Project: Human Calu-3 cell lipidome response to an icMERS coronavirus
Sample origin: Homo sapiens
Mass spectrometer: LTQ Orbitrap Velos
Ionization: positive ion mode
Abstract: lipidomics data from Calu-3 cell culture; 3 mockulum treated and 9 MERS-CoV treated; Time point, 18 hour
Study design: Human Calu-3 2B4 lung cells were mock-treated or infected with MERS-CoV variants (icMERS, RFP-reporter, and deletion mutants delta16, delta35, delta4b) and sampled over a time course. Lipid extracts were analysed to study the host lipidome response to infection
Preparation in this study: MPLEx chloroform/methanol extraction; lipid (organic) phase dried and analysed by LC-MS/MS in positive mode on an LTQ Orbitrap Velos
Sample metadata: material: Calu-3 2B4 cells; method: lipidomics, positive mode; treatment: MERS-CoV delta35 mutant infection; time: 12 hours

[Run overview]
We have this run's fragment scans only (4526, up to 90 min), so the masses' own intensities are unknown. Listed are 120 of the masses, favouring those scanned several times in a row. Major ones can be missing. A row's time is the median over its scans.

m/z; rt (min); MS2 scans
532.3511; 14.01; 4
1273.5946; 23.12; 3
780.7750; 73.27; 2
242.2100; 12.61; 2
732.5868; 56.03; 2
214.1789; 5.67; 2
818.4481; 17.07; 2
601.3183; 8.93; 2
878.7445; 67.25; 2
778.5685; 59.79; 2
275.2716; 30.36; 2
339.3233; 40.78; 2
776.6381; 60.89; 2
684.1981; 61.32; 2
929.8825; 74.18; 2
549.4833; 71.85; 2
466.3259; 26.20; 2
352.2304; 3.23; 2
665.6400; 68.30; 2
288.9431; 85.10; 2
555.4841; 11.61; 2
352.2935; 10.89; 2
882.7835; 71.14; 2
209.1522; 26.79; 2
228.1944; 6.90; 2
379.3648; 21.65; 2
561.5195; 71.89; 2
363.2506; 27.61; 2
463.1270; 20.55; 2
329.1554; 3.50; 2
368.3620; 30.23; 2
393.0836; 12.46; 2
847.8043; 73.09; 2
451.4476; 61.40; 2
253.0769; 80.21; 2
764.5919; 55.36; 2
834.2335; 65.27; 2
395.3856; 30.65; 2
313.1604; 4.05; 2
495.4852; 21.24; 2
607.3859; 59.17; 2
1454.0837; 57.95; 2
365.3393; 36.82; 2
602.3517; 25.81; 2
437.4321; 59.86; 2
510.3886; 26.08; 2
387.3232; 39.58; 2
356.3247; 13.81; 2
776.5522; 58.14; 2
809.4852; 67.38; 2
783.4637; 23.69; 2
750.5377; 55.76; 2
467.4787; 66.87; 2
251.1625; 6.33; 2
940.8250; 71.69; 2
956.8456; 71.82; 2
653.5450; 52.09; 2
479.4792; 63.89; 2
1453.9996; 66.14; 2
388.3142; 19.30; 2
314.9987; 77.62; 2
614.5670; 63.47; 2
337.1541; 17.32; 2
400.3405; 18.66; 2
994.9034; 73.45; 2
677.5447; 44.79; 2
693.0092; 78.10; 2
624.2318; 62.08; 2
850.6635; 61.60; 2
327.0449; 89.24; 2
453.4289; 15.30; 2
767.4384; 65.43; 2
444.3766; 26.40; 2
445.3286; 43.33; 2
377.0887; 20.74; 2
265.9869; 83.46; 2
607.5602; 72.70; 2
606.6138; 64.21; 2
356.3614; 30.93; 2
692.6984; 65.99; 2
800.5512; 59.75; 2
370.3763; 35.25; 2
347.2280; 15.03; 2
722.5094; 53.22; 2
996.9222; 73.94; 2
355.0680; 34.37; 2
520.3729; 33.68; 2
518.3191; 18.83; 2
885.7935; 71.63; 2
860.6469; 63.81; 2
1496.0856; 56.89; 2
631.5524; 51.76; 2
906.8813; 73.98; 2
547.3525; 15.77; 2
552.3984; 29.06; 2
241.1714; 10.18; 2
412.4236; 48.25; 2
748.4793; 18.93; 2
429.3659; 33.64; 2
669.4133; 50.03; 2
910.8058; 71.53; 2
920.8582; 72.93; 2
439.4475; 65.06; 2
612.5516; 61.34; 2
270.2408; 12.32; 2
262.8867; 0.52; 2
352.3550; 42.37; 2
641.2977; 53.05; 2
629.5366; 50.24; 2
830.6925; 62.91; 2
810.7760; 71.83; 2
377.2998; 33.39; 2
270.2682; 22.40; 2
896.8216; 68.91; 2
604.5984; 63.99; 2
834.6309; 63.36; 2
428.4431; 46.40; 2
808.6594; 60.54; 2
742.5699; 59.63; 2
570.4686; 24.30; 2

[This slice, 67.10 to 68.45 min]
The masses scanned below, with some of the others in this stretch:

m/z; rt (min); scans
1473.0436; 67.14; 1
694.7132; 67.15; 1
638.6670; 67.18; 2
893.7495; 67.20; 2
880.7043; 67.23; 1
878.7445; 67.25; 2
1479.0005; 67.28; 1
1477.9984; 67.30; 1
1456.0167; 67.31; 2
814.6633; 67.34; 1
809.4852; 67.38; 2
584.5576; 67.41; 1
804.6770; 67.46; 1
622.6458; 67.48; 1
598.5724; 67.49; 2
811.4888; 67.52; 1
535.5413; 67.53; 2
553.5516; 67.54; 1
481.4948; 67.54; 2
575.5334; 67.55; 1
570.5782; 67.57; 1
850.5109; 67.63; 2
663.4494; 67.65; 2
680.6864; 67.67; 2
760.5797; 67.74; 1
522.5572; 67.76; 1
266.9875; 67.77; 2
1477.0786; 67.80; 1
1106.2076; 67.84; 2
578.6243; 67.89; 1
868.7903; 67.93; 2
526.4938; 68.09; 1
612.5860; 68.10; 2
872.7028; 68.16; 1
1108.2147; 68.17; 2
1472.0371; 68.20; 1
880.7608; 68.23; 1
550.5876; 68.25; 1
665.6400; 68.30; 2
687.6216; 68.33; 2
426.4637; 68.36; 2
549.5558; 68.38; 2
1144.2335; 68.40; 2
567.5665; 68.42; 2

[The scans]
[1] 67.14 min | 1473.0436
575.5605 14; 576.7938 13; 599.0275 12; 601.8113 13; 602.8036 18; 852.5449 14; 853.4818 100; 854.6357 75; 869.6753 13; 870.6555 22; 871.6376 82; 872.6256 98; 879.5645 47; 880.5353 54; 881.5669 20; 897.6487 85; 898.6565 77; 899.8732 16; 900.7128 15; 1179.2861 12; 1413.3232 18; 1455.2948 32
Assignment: Best ion formula, uncertain: C81H152NO17P2+. Some main peaks are unassigned, so the spectrum may be mixed.

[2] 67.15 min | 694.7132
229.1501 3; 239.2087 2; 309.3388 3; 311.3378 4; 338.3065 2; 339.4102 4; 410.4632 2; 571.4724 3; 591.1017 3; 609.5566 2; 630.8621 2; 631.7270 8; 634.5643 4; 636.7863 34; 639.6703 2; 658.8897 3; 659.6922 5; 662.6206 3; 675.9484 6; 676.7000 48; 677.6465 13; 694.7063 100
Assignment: Likely inorganic or metal-containing ion. (p = 0.65)

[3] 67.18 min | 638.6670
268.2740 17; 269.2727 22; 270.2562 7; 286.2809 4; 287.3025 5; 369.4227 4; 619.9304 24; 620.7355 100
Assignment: Best ion formula, uncertain: C42H86NO2+. What was isolated is the M+2 isotope of that ion.

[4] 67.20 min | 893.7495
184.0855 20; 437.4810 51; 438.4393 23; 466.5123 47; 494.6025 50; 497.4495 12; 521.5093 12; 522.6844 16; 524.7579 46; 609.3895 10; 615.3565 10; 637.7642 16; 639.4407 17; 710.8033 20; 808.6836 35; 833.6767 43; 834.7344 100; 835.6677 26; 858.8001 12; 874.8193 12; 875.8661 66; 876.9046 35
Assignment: Best ion formula, uncertain: C53H101N2O8+. This ion alone may not settle the call.

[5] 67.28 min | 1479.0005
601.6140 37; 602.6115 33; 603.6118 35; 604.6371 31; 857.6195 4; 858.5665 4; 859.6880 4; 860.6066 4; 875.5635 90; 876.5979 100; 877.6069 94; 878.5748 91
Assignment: Best ion formula, uncertain: C81H148NaO17P2+. What was isolated is the M+1 isotope of that ion.

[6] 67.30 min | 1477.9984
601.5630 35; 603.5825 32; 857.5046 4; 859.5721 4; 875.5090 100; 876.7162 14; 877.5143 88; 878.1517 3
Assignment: Best ion formula, uncertain: C81H148NaO17P2+. This scan alone may not settle the call. Some main peaks are unassigned, so the spectrum may be mixed.

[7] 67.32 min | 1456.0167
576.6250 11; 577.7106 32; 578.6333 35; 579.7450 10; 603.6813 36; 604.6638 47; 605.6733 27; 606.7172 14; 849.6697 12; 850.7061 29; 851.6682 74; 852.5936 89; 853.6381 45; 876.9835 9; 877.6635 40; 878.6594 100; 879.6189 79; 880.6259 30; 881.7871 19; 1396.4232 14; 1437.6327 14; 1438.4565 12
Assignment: Best ion formula, uncertain: C81H149O17P2+. This ion alone may not settle the call. Some main peaks are unassigned, so the spectrum may be mixed.

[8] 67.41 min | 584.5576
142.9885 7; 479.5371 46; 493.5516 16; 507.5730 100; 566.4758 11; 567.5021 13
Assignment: Best ion formula, uncertain: C36H74NO4+. This scan alone may not settle the call. (p = 0.75)

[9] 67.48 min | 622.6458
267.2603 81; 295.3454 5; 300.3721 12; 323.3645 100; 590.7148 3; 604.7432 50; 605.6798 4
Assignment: Best ion formula, uncertain: C41H84NO2+. This scan alone may not settle the call.

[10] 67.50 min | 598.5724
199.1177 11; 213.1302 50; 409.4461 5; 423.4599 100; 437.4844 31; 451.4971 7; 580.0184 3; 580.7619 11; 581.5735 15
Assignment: Best ion formula, uncertain: C37H76NO4+.

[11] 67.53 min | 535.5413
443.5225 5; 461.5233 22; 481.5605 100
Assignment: Likely inorganic or metal-containing ion. This scan alone may not settle the call. (p = 0.78)

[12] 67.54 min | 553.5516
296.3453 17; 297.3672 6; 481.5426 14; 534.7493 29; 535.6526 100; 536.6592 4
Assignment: Likely inorganic or metal-containing ion. (p = 0.80)

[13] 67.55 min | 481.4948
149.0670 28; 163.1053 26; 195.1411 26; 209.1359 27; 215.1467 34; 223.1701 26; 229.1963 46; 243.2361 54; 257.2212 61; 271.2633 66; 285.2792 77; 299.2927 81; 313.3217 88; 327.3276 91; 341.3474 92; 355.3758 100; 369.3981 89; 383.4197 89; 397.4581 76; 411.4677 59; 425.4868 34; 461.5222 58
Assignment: Best ion formula, uncertain: C32H65O2+. This scan alone may not settle the call. Some main peaks are unassigned, so the spectrum may be mixed.

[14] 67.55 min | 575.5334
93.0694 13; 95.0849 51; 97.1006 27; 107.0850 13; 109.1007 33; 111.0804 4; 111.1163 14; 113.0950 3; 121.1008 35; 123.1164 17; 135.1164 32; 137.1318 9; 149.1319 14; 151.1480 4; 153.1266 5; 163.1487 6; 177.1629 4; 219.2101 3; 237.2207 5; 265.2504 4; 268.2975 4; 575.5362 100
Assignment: Best ion formula, uncertain: C36H72NaO3+. This ion alone may not settle the call. (p = 0.63).
Peak formulas, by exact mass: 93.0694 C7H9+; 95.0849 C7H11+; 97.1006 C7H13+; 107.0850 C8H11+; 109.1007 C8H13+; 111.0804 C7H11O+; 111.1163 C8H15+; 113.0950 C7H13O+; 121.1008 C9H13+; 123.1164 C9H15+; 135.1164 C10H15+; 137.1318 C10H17+; 149.1319 C11H17+; 151.1480 C11H19+; 153.1266 C10H17O+; 177.1629 C13H21+; 219.2101 C16H27+; 237.2207 C16H29O+; 575.5362 C36H72NaO3+ (precursor)

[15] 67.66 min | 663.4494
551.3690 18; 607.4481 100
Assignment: Ion formula C42H64O4P+; adduct and structure open. This scan alone may not settle the call. Some main peaks are unassigned, so the spectrum may be mixed.

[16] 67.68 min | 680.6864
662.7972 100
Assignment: Ion formula C44H90NO3+; adduct and structure open. This scan alone may not settle the call. Some main peaks are unassigned, so the spectrum may be mixed.

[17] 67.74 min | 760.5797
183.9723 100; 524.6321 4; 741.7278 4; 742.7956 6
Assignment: Best ion formula, uncertain: C42H83NO8P+. This scan alone may not settle the call. Some main peaks are unassigned, so the spectrum may be mixed.

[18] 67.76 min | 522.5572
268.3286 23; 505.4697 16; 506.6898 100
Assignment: Best ion formula, uncertain: C35H72NO+. This scan alone may not settle the call.

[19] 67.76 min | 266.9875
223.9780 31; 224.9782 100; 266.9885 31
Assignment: Likely inorganic or metal-containing ion. (p = 0.80)

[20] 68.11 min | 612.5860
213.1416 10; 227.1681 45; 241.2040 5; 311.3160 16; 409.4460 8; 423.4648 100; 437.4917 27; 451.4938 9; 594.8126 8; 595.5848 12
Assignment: Best ion formula, uncertain: C38H78NO4+. This scan alone may not settle the call.

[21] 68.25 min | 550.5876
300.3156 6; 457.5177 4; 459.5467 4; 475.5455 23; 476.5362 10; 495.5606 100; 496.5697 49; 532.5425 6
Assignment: Likely inorganic or metal-containing ion. (p = 0.80)

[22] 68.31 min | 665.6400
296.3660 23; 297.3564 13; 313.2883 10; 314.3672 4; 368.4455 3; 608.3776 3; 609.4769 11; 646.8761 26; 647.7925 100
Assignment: Best ion formula, uncertain: C43H85O4+. This scan alone may not settle the call. Some main peaks are unassigned, so the spectrum may be mixed.

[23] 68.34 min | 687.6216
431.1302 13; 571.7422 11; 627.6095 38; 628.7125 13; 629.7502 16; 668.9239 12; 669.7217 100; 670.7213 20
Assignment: Likely inorganic or metal-containing ion. (p = 0.65)

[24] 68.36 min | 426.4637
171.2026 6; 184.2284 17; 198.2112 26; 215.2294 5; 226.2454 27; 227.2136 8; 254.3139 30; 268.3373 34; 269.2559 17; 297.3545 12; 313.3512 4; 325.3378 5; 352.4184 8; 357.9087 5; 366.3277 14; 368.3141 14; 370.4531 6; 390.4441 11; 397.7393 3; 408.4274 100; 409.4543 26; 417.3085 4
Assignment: Ion formula C28H60NO+; adduct and structure open. This scan alone may not settle the call. Some main peaks are unassigned, so the spectrum may be mixed.

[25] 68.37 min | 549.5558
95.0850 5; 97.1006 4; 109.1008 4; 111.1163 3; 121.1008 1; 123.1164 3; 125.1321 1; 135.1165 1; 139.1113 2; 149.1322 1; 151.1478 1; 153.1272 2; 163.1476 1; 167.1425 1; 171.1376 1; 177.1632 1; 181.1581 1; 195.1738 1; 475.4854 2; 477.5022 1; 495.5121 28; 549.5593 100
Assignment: Best ion formula, uncertain: C37H73O2+. (p = 0.78).
Peak formulas, by exact mass: 95.0850 C7H11+; 97.1006 C7H13+; 109.1008 C8H13+; 111.1163 C8H15+; 123.1164 C9H15+; 135.1165 C10H15+; 139.1113 C9H15O+; 149.1322 C11H17+; 153.1272 C10H17O+; 163.1476 C12H19+; 167.1425 C11H19O+; 475.4854 C33H63O+ (C4H10O lost); 495.5121 C33H67O2+ (C4H6 lost); 549.5593 C37H73O2+ (precursor)

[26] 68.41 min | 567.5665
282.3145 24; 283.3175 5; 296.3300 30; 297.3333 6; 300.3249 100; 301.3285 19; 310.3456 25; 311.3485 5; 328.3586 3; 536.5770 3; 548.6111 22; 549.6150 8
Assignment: Best ion formula, uncertain: C37H75O3+. This ion alone may not settle the call.

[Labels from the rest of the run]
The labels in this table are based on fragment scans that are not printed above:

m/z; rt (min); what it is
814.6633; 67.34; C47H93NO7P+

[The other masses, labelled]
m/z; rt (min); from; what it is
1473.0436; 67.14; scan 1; tentatively C81H152NO17P2+ (the spectrum may be mixed)
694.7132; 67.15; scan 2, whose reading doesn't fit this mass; unknown
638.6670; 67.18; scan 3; perhaps an isotope peak of C42H86NO2+
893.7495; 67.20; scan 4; tentatively C53H101N2O8+
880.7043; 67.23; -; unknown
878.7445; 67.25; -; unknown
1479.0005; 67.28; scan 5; perhaps an isotope peak of C81H148NaO17P2+
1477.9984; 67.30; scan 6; tentatively C81H148NaO17P2+ (the spectrum may be mixed)
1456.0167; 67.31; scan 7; tentatively C81H149O17P2+ (the spectrum may be mixed)
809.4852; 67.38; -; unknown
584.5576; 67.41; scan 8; tentatively C36H74NO4+
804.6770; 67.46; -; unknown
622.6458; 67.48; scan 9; tentatively C41H84NO2+
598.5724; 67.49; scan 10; tentatively C37H76NO4+
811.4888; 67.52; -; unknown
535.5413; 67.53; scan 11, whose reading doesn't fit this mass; unknown
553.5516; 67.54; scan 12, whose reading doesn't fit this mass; unknown
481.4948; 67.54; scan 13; tentatively C32H65O2+ (the spectrum may be mixed)
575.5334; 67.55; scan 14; tentatively C36H72NaO3+
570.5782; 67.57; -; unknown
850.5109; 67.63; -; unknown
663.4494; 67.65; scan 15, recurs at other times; probably C42H64O4P+ (the spectrum may be mixed) (perhaps background, or a peak's tail)
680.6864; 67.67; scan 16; probably C44H90NO3+ (the spectrum may be mixed)
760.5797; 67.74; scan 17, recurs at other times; tentatively C42H83NO8P+ (the spectrum may be mixed) (perhaps background, or a peak's tail)
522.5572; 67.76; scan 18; tentatively C35H72NO+
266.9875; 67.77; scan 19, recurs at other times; probably an inorganic or metal-containing ion (perhaps background, or a peak's tail)
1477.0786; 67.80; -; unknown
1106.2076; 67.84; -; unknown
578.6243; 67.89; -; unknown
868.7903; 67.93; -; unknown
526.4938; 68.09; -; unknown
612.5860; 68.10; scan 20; tentatively C38H78NO4+
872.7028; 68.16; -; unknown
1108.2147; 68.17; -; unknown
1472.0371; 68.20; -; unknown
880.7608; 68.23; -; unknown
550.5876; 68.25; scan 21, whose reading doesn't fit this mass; unknown
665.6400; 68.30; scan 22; tentatively C43H85O4+ (the spectrum may be mixed)
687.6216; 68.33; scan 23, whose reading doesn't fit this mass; unknown
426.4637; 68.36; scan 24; probably C28H60NO+ (the spectrum may be mixed)
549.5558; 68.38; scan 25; tentatively C37H73O2+
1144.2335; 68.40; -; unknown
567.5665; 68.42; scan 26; tentatively C37H75O3+